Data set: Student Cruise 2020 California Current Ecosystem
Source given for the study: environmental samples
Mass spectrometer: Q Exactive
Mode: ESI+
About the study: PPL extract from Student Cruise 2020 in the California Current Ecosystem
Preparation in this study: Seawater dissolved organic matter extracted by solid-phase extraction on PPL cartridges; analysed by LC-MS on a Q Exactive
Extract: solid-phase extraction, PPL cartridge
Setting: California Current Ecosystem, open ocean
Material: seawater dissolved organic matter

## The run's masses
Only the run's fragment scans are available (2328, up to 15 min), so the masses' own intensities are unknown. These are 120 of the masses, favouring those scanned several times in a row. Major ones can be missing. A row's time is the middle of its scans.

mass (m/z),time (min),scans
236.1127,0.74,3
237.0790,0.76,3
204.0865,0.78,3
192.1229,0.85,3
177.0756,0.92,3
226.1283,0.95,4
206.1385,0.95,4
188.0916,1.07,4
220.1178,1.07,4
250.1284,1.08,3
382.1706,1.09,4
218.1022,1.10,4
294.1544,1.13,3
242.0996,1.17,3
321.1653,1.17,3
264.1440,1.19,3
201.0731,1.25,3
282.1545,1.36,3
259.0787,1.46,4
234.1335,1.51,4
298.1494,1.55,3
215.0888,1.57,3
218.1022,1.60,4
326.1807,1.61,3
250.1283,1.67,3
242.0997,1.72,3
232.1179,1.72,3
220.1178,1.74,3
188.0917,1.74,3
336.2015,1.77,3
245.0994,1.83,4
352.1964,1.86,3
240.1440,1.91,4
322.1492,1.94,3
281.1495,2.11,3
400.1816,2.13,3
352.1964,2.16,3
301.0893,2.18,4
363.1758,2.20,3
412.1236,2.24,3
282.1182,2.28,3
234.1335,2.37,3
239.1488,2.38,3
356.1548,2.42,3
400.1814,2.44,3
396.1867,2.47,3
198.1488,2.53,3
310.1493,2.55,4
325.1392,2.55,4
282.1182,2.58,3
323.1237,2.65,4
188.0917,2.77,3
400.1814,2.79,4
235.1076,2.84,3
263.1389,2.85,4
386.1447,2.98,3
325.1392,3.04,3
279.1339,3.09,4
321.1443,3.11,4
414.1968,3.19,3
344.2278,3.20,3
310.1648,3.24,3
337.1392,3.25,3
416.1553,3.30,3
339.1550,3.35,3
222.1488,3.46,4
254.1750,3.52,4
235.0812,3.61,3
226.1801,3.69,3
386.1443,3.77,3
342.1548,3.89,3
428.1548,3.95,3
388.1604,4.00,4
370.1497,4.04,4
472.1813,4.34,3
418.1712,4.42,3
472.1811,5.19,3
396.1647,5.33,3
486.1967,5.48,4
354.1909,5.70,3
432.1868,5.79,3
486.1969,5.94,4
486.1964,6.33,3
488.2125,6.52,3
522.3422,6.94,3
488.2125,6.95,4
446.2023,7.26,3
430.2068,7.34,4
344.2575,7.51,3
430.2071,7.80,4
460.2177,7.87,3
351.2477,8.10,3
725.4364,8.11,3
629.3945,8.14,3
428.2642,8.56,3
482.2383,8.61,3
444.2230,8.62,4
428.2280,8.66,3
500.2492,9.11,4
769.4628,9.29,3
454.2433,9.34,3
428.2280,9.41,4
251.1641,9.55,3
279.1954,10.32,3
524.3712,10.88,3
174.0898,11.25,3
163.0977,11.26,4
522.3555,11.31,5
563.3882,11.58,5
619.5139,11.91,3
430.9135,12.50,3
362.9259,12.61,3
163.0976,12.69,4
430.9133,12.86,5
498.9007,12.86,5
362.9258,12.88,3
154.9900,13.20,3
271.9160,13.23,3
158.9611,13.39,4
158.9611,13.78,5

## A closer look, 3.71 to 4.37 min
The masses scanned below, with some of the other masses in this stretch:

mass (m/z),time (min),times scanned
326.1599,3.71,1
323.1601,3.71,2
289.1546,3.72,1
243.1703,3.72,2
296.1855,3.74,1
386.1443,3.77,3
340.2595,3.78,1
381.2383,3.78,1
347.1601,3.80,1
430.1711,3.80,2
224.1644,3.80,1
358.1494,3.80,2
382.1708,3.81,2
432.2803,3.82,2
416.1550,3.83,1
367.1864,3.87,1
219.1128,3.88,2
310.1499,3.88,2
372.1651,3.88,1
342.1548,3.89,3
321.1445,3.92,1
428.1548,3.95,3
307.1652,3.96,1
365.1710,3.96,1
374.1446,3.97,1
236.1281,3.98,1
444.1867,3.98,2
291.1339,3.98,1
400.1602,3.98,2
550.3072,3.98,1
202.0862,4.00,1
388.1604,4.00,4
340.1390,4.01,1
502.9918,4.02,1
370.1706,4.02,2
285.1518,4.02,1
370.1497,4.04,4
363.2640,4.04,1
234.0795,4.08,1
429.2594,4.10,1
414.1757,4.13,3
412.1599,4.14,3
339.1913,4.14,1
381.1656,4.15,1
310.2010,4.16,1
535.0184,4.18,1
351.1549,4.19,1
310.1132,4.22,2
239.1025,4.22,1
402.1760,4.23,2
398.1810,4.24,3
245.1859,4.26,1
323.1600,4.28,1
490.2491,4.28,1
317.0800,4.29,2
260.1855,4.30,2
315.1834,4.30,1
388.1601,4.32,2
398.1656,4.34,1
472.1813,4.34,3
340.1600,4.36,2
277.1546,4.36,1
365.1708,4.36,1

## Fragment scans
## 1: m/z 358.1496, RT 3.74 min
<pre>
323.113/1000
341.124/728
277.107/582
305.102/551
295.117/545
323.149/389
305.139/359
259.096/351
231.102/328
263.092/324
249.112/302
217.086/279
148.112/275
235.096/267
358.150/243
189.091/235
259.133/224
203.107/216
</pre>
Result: Composition C16H24NO8+; not identified further.
Annotated peaks: 189.091: C12H13O2+; 203.107: C13H15O2+; 217.086: C13H13O3+; 231.102: C14H15O3+; 249.112: C14H17O4+; 259.096: C15H15O4+; 263.092: C14H15O5+; 277.107: C15H17O5+; 305.102: C16H17O6+ loss of 2 H2O + NH3; 323.113: C16H19O7+ loss of H2O + NH3; 341.124: C16H21O8+ loss of NH3; 358.150: C16H24NO8+ precursor

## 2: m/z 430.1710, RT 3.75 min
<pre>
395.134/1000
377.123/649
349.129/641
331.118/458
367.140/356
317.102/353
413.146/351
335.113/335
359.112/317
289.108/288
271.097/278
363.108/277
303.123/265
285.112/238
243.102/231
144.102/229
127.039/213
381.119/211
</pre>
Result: Composition C19H28NO10+; not identified further.
Annotated peaks: 127.039: C6H7O3+; 271.097: C16H15O4+; 285.112: C17H17O4+; 289.108: C16H17O5+; 303.123: C17H19O5+; 317.102: C17H17O6+; 331.118: C18H19O6+; 335.113: C17H19O7+; 349.129: C18H21O7+; 363.108: C18H19O8+; 367.140: C18H23O8+ loss of CH5NO2; 377.123: C19H21O8+ loss of 2 H2O + NH3; 381.119: C18H21O9+; 395.134: C19H23O9+ loss of H2O + NH3; 413.146: C19H25O10+ loss of NH3

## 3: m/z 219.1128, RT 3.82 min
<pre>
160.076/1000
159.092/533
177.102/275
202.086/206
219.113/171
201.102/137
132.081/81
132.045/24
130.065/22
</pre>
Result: Ion C12H15N2O2+, likely [M+H]+ of C12H14N2O2; structure open. Class: Indoles and derivatives.
Possible structures for C12H14N2O2 [M+H]+ (probability): N-Acetylserotonin, CC(=O)NCCc1c[nH]c2ccc(O)cc12 0.11; 3a-acetoxyl-1,2,3,3a,8,8a-hexahydropyrrolo-[2,3-b]indol, CC(=O)OC12CCNC1Nc1ccccc12 0.03; not listed 0.86
Annotated peaks: 132.081: C9H10N+ loss of C3H5NO2; 159.092: C10H11N2+ loss of C2H4O2; 160.076: C10H10NO+ loss of C2H5NO; 177.102: C10H13N2O+ loss of C2H2O; 201.102: C12H13N2O+ loss of H2O; 202.086: C12H12NO2+ loss of NH3; 219.113: C12H15N2O2+ precursor

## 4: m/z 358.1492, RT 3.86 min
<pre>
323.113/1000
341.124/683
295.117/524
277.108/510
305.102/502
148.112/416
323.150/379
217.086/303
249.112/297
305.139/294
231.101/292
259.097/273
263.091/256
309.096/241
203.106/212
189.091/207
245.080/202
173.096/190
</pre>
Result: Composition C16H24NO8+; not identified further.
Annotated peaks: 173.096: C12H13O+; 189.091: C12H13O2+; 217.086: C13H13O3+; 231.101: C14H15O3+; 259.097: C15H15O4+; 277.108: C15H17O5+; 305.102: C16H17O6+ loss of 2 H2O + NH3; 323.113: C16H19O7+ loss of H2O + NH3; 341.124: C16H21O8+ loss of NH3

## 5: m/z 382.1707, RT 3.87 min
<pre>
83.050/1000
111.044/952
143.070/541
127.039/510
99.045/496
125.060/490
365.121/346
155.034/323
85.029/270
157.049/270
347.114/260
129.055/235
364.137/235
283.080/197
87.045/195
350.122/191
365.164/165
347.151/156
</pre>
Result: Ion C15H28NO10+, likely [M+NH4]+ of C15H24O10; structure open.
Annotated peaks: 83.050: C5H7O+; 85.029: C4H5O2+; 87.045: C4H7O2+; 99.045: C5H7O2+; 111.044: C6H7O2+; 125.060: C7H9O2+; 127.039: C6H7O3+; 129.055: C6H9O3+; 143.070: C7H11O3+; 155.034: C7H7O4+; 157.049: C7H9O4+; 350.122: C14H22O10+•; 364.137: C15H24O10+•

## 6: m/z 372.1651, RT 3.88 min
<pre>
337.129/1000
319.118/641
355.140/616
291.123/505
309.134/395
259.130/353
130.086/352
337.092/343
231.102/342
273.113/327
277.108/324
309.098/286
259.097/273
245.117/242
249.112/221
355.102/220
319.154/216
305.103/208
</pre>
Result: Composition C17H26NO8+; not identified further.
Annotated peaks: 231.102: C14H15O3+; 245.117: C15H17O3+; 259.097: C15H15O4+; 273.113: C16H17O4+; 277.108: C15H17O5+; 291.123: C16H19O5+; 305.103: C16H17O6+; 309.098: C15H17O7+; 309.134: C16H21O6+ loss of CH5NO2; 319.118: C17H19O6+ loss of 2 H2O + NH3; 337.129: C17H21O7+ loss of H2O + NH3; 355.140: C17H23O8+ loss of NH3

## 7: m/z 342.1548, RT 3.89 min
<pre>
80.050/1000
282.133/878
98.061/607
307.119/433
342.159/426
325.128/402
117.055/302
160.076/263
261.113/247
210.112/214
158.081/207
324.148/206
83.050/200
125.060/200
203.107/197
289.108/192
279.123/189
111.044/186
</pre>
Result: Composition C16H24NO7+; not identified further.
Annotated peaks: 80.050: C5H6N+; 83.050: C5H7O+; 98.061: C5H8NO+; 111.044: C6H7O2+; 117.055: C5H9O3+; 125.060: C7H9O2+; 158.081: C7H12NO3+; 160.076: C10H10NO+; 203.107: C13H15O2+; 210.112: C11H16NO3+; 261.113: C15H17O4+; 279.123: C15H19O5+ loss of CH5NO2; 282.133: C14H20NO5+ loss of C2H4O2; 289.108: C16H17O5+ loss of 2 H2O + NH3; 307.119: C16H19O6+ loss of H2O + NH3; 342.159: C16H24NO7+ precursor

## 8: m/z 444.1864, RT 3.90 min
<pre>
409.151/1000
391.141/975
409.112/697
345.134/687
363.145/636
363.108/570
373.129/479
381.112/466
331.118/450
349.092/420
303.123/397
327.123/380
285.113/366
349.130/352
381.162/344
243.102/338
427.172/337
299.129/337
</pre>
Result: Composition C20H30NO10+; not identified further.
Annotated peaks: 243.102: C15H15O3+; 285.113: C17H17O4+; 299.129: C18H19O4+; 303.123: C17H19O5+; 327.123: C19H19O5+; 331.118: C18H19O6+; 345.134: C19H21O6+; 349.092: C17H17O8+; 349.130: C18H21O7+; 363.108: C18H19O8+; 363.145: C19H23O7+; 373.129: C20H21O7+; 391.141: C20H23O8+ loss of 2 H2O + NH3; 409.151: C20H25O9+ loss of H2O + NH3

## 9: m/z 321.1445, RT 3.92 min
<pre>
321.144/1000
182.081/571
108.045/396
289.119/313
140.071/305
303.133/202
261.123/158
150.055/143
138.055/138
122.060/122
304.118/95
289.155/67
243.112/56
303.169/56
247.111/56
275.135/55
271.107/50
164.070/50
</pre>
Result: Composition C16H21N2O5+; not identified further.
Annotated peaks: 108.045: C6H6NO+; 122.060: C7H8NO+; 138.055: C7H8NO2+; 140.071: C7H10NO2+; 150.055: C8H8NO2+; 182.081: C9H12NO3+; 261.123: C14H17N2O3+ loss of C2H4O2; 289.119: C15H17N2O4+ loss of CH4O; 321.144: C16H21N2O5+ precursor

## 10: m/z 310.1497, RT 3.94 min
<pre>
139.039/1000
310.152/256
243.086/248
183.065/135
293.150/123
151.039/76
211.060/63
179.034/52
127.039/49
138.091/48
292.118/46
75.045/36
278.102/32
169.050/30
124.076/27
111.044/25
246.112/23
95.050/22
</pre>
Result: Ion C12H24NO8+, likely [M+NH4]+ of C12H20O8; structure open.
Annotated peaks: 127.039: C6H7O3+; 139.039: C7H7O3+; 151.039: C8H7O3+; 179.034: C9H7O4+; 183.065: C9H11O4+; 211.060: C10H11O5+; 243.086: C11H15O6+; 310.152: C12H24NO8+ precursor

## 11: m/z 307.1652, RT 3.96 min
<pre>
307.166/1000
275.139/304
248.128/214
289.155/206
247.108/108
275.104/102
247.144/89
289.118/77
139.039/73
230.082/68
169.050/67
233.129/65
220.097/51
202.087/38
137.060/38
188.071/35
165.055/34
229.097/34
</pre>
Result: Composition C16H23N2O4+; not identified further.
Annotated peaks: 137.060: C8H9O2+; 139.039: C7H7O3+; 165.055: C9H9O3+; 169.050: C8H9O4+; 188.071: C11H10NO2+; 202.087: C12H12NO2+; 220.097: C12H14NO3+ loss of C4H9NO; 230.082: C13H12NO3+; 233.129: C13H17N2O2+ loss of C3H6O2; 247.108: C13H15N2O3+ loss of C3H8O; 247.144: C14H19N2O2+ loss of C2H4O2; 248.128: C14H18NO3+ loss of C2H5NO; 275.139: C15H19N2O3+ loss of CH4O; 289.155: C16H21N2O3+ loss of H2O; 307.166: C16H23N2O4+ precursor

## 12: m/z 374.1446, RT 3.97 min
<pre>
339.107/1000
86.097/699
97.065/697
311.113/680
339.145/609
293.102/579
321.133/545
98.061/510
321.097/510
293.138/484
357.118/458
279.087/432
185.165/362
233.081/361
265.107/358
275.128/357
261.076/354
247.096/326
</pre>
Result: Composition C16H24NO9+; not identified further.
Annotated peaks: 97.065: C6H9O+; 233.081: C13H13O4+; 261.076: C14H13O5+; 265.107: C14H17O5+; 279.087: C14H15O6+; 293.102: C15H17O6+; 311.113: C15H19O7+ loss of CH5NO2; 321.097: C16H17O7+ loss of 2 H2O + NH3; 339.107: C16H19O8+ loss of H2O + NH3

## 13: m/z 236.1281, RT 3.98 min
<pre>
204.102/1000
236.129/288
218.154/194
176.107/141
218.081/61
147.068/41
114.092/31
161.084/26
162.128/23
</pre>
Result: Ion C13H18NO3+, likely [M+H]+ of C13H17NO3; structure open.
Annotated peaks: 176.107: C11H14NO+ loss of C2H4O2; 204.102: C12H14NO2+ loss of CH4O; 236.129: C13H18NO3+ precursor

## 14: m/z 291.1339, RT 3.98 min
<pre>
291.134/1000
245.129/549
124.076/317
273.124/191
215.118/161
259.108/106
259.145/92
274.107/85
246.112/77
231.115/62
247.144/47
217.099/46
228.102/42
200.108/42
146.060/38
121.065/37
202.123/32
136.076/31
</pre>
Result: Composition C15H19N2O4+; not identified further.
Annotated peaks: 121.065: C8H9O+; 124.076: C7H10NO+; 136.076: C8H10NO+; 146.060: C9H8NO+; 200.108: C13H14NO+ loss of C2H5NO3; 202.123: C13H16NO+ loss of C2H3NO3; 215.118: C13H15N2O+ loss of C2H4O3; 228.102: C14H14NO2+ loss of CH5NO2; 245.129: C14H17N2O2+ loss of CH2O2; 246.112: C14H16NO3+ loss of CH3NO; 247.144: C14H19N2O2+ loss of CO2; 259.108: C14H15N2O3+ loss of CH4O; 273.124: C15H17N2O3+ loss of H2O; 274.107: C15H16NO4+ loss of NH3; 291.134: C15H19N2O4+ precursor

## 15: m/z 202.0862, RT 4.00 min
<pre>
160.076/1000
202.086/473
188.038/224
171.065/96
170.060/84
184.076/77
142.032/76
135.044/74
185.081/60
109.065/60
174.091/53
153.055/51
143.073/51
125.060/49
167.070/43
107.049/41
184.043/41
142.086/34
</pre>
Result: Composition C12H12NO2+; not identified further.
Annotated peaks: 107.049: C7H7O+ loss of C5H5NO; 109.065: C7H9O+ loss of C5H3NO; 125.060: C7H9O2+ loss of C5H3N; 135.044: C8H7O2+ loss of C4H5N; 160.076: C10H10NO+ loss of C2H2O; 170.060: C11H8NO+ loss of CH4O; 174.091: C11H12NO+ loss of CO; 184.076: C12H10NO+ loss of H2O; 202.086: C12H12NO2+ precursor

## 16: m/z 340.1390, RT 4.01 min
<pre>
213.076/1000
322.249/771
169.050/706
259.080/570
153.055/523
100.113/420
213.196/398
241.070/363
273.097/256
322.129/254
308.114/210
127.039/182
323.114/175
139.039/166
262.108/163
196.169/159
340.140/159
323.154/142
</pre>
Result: Composition C16H22NO7+; not identified further.
Annotated peaks: 100.113: C6H14N+; 127.039: C6H7O3+; 139.039: C7H7O3+; 153.055: C8H9O3+; 169.050: C8H9O4+; 213.076: C10H13O5+; 262.108: C14H16NO4+ loss of C2H6O3; 273.097: C12H17O7+ loss of C4H5N; 308.114: C15H18NO6+ loss of CH4O; 322.129: C16H20NO6+ loss of H2O; 323.114: C16H19O7+ loss of NH3; 340.140: C16H22NO7+ precursor

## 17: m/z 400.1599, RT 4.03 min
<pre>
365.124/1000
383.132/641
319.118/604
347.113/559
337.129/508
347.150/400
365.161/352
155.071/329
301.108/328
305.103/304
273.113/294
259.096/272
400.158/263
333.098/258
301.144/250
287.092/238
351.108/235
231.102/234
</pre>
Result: Ion C18H26NO9+, likely [M+NH4]+ of C18H22O9; structure open.
Annotated peaks: 155.071: C8H11O3+; 231.102: C14H15O3+; 259.096: C15H15O4+; 273.113: C16H17O4+; 287.092: C16H15O5+; 301.108: C17H17O5+; 305.103: C16H17O6+; 319.118: C17H19O6+; 333.098: C17H17O7+; 337.129: C17H21O7+ loss of CH5NO2; 347.113: C18H19O7+ loss of 2 H2O + NH3; 351.108: C17H19O8+; 365.124: C18H21O8+ loss of H2O + NH3; 400.158: C18H26NO9+ precursor

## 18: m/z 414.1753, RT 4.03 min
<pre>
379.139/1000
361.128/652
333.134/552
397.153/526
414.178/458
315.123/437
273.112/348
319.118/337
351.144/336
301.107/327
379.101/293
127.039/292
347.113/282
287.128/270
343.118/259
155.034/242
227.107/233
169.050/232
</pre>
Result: Ion C19H28NO9+, likely [M+NH4]+ of C19H24O9; structure open.
Annotated peaks: 127.039: C6H7O3+; 155.034: C7H7O4+; 169.050: C8H9O4+; 227.107: C15H15O2+; 273.112: C16H17O4+; 287.128: C17H19O4+; 301.107: C17H17O5+; 315.123: C18H19O5+; 319.118: C17H19O6+; 333.134: C18H21O6+; 347.113: C18H19O7+; 351.144: C18H23O7+ loss of CH5NO2; 361.128: C19H21O7+ loss of 2 H2O + NH3; 379.139: C19H23O8+ loss of H2O + NH3; 414.178: C19H28NO9+ precursor

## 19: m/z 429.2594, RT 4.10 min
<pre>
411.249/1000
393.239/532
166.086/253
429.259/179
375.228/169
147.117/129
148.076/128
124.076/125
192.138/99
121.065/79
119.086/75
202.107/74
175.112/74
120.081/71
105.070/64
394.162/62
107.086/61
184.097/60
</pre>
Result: Ion C21H37N2O7+, likely [M+H]+ of C21H36N2O7; structure open.
Annotated peaks: 105.070: C8H9+; 107.086: C8H11+; 119.086: C9H11+; 120.081: C8H10N+; 121.065: C8H9O+; 124.076: C7H10NO+; 147.117: C11H15+; 148.076: C9H10NO+; 166.086: C9H12NO2+; 175.112: C12H15O+; 184.097: C9H14NO3+; 192.138: C12H18NO+; 202.107: C9H16NO4+; 375.228: C21H31N2O4+ loss of 3 H2O; 393.239: C21H33N2O5+ loss of 2 H2O; 411.249: C21H35N2O6+ loss of H2O; 429.259: C21H37N2O7+ precursor

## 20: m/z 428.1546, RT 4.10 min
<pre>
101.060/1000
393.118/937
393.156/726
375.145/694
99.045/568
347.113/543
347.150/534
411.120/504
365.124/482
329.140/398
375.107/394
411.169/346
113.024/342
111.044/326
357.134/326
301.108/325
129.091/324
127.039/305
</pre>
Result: Ion C19H26NO10+, likely [M+NH4]+ of C19H22O10; structure open.
Annotated peaks: 99.045: C5H7O2+; 101.060: C5H9O2+; 111.044: C6H7O2+; 113.024: C5H5O3+; 127.039: C6H7O3+; 129.091: C7H13O2+; 301.108: C17H17O5+; 347.113: C18H19O7+; 365.124: C18H21O8+ loss of CH5NO2

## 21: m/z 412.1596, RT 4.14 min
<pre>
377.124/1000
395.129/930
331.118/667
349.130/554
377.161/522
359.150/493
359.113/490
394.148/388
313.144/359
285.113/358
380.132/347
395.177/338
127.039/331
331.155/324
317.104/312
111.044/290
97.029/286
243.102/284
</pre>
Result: Composition C19H26NO9+; not identified further.
Annotated peaks: 97.029: C5H5O2+; 111.044: C6H7O2+; 127.039: C6H7O3+; 243.102: C15H15O3+; 285.113: C17H17O4+; 317.104: C17H17O6+; 331.118: C18H19O6+; 349.130: C18H21O7+ loss of CH5NO2; 359.113: C19H19O7+ loss of 2 H2O + NH3; 377.124: C19H21O8+ loss of H2O + NH3

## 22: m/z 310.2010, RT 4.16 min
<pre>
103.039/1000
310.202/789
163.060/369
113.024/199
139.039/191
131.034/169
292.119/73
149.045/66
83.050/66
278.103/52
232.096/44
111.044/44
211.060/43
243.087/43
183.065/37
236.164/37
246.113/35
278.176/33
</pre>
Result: Composition C17H28NO4+; not identified further.
Annotated peaks: 83.050: C5H7O+; 103.039: C4H7O3+; 111.044: C6H7O2+; 113.024: C5H5O3+; 131.034: C5H7O4+; 139.039: C7H7O3+; 310.202: C17H28NO4+ precursor

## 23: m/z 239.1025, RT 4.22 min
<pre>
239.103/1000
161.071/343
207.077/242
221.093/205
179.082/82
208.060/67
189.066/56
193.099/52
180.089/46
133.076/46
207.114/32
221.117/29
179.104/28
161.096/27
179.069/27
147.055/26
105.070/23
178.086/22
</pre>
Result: Ion C11H15N2O4+, likely [M+H]+ of C11H14N2O4; structure open.
Possible structures for C11H14N2O4 [M+H]+ (probability): 3-[5-(3-methoxy-3-oxopropyl)pyrazin-2-yl]propanoic acid, COC(=O)CCc1cnc(CCC(=O)O)cn1 0.17; not listed 0.83
Annotated peaks: 105.070: C8H9+; 133.076: C8H9N2+; 147.055: C8H7N2O+ loss of C3H8O3; 161.071: C9H9N2O+ loss of C2H6O3; 178.086: C10H12NO2+ loss of CH3NO2; 179.082: C9H11N2O2+ loss of C2H4O2; 180.089: C9H12N2O2+•; 189.066: C10H9N2O2+; 207.077: C10H11N2O3+ loss of CH4O; 208.060: C10H10NO4+ loss of CH5N; 221.093: C11H13N2O3+ loss of H2O; 239.103: C11H15N2O4+ precursor

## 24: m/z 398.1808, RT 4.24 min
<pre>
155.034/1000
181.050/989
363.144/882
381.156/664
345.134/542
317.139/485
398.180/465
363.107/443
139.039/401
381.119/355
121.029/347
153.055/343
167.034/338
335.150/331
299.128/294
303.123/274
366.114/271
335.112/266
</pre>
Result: Composition C19H28NO8+; not identified further.
Annotated peaks: 121.029: C7H5O2+; 139.039: C7H7O3+; 153.055: C8H9O3+; 155.034: C7H7O4+; 167.034: C8H7O4+; 181.050: C9H9O4+; 299.128: C18H19O4+; 303.123: C17H19O5+; 317.139: C18H21O5+; 335.150: C18H23O6+ loss of CH5NO2; 345.134: C19H21O6+ loss of 2 H2O + NH3; 363.144: C19H23O7+ loss of H2O + NH3; 381.156: C19H25O8+ loss of NH3; 398.180: C19H28NO8+ precursor

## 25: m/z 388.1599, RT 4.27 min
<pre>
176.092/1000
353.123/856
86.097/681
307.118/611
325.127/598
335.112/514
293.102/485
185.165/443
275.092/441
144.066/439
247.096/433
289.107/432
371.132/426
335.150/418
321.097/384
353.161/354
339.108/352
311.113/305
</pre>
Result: Composition C17H26NO9+; not identified further.
Annotated peaks: 176.092: C7H14NO4+; 275.092: C15H15O5+; 289.107: C16H17O5+; 293.102: C15H17O6+; 307.118: C16H19O6+; 311.113: C15H19O7+ loss of C2H7NO2; 321.097: C16H17O7+; 339.108: C16H19O8+

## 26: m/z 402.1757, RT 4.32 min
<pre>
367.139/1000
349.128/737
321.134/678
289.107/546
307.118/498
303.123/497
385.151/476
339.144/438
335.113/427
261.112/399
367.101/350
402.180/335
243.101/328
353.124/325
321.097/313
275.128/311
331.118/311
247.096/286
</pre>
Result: Ion C18H28NO9+, likely [M+NH4]+ of C18H24O9; structure open.
Annotated peaks: 243.101: C15H15O3+; 261.112: C15H17O4+; 275.128: C16H19O4+; 289.107: C16H17O5+; 303.123: C17H19O5+; 307.118: C16H19O6+; 321.097: C16H17O7+; 321.134: C17H21O6+; 335.113: C17H19O7+; 339.144: C17H23O7+ loss of CH5NO2; 349.128: C18H21O7+ loss of 2 H2O + NH3; 353.124: C17H21O8+; 367.139: C18H23O8+ loss of H2O + NH3; 385.151: C18H25O9+ loss of NH3; 402.180: C18H28NO9+ precursor

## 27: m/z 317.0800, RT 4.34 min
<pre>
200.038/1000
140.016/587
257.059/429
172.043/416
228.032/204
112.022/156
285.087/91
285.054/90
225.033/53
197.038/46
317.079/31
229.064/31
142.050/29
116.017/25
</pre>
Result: Ion C12H17N2O6S+, likely [M+H]+ of C12H16N2O6S; structure open. Class: Carboxylic acids and derivatives.
Possible structures for C12H16N2O6S [M+H]+ (probability): COC(=O)CNC(=O)C1CSC2(C(=O)OC)CCC(=O)N12 (in silico) 0.11; not listed 0.89
Annotated peaks: 112.022: C5H6NS+; 140.016: C6H6NOS+; 172.043: C7H10NO2S+; 197.038: C8H9N2O2S+; 200.038: C8H10NO3S+; 225.033: C9H9N2O3S+ loss of C3H8O3; 228.032: C9H10NO4S+ loss of C3H7NO2; 257.059: C10H13N2O4S+ loss of C2H4O2; 285.054: C11H13N2O5S+ loss of CH4O; 317.079: C12H17N2O6S+ precursor

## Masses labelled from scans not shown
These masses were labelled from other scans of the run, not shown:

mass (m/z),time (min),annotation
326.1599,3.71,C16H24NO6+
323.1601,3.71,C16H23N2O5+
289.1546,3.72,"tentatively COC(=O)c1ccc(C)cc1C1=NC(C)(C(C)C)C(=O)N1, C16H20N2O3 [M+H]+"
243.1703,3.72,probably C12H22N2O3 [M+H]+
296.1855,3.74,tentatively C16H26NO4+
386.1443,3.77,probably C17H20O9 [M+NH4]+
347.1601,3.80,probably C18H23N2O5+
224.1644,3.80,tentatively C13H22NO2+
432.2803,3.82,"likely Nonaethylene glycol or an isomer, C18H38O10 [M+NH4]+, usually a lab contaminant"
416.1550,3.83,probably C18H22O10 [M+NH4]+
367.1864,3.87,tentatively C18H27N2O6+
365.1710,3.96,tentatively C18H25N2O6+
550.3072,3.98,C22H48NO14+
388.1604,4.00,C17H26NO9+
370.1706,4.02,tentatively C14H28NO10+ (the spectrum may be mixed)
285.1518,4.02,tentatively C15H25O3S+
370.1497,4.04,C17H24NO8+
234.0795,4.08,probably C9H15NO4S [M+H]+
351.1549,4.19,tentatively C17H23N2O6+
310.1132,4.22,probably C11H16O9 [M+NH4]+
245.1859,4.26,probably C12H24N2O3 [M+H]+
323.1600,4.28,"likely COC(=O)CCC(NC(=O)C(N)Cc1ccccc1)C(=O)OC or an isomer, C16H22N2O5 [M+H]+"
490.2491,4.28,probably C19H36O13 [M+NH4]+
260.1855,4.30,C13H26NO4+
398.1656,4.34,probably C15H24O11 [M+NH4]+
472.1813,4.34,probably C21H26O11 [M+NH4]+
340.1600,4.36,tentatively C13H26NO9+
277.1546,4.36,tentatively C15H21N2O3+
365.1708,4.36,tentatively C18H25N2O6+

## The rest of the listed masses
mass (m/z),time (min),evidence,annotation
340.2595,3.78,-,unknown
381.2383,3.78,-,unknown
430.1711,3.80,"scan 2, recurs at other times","C19H28NO10+ (perhaps background, or a peak's tail)"
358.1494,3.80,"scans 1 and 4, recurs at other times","C16H24NO8+ (perhaps background, or a peak's tail)"
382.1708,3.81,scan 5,probably C15H24O10 [M+NH4]+
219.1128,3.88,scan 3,probably C12H14N2O2 [M+H]+
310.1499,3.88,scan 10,probably C12H20O8 [M+NH4]+
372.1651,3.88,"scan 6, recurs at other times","C17H26NO8+ (perhaps background, or a peak's tail)"
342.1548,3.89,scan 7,C16H24NO7+
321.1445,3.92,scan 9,C16H21N2O5+
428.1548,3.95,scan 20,probably C19H22O10 [M+NH4]+
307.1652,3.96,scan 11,C16H23N2O4+
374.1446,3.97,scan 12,C16H24NO9+
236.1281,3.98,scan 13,probably C13H17NO3 [M+H]+
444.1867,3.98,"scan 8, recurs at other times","C20H30NO10+ (perhaps background, or a peak's tail)"
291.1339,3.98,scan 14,C15H19N2O4+
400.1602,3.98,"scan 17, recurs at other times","probably C18H22O9 [M+NH4]+ (perhaps background, or a peak's tail)"
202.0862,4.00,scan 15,C12H12NO2+
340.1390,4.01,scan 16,C16H22NO7+
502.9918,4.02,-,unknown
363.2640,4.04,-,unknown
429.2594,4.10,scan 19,probably C21H36N2O7 [M+H]+
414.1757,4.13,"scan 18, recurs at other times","probably C19H24O9 [M+NH4]+ (perhaps background, or a peak's tail)"
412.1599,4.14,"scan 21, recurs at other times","C19H26NO9+ (perhaps background, or a peak's tail)"
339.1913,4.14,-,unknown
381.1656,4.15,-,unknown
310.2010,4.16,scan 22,C17H28NO4+
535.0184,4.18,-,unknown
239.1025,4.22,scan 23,probably C11H14N2O4 [M+H]+
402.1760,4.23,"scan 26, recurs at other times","probably C18H24O9 [M+NH4]+ (perhaps background, or a peak's tail)"
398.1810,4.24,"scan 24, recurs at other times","C19H28NO8+ (perhaps background, or a peak's tail)"
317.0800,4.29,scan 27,probably C12H16N2O6S [M+H]+
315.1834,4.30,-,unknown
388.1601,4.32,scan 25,C17H26NO9+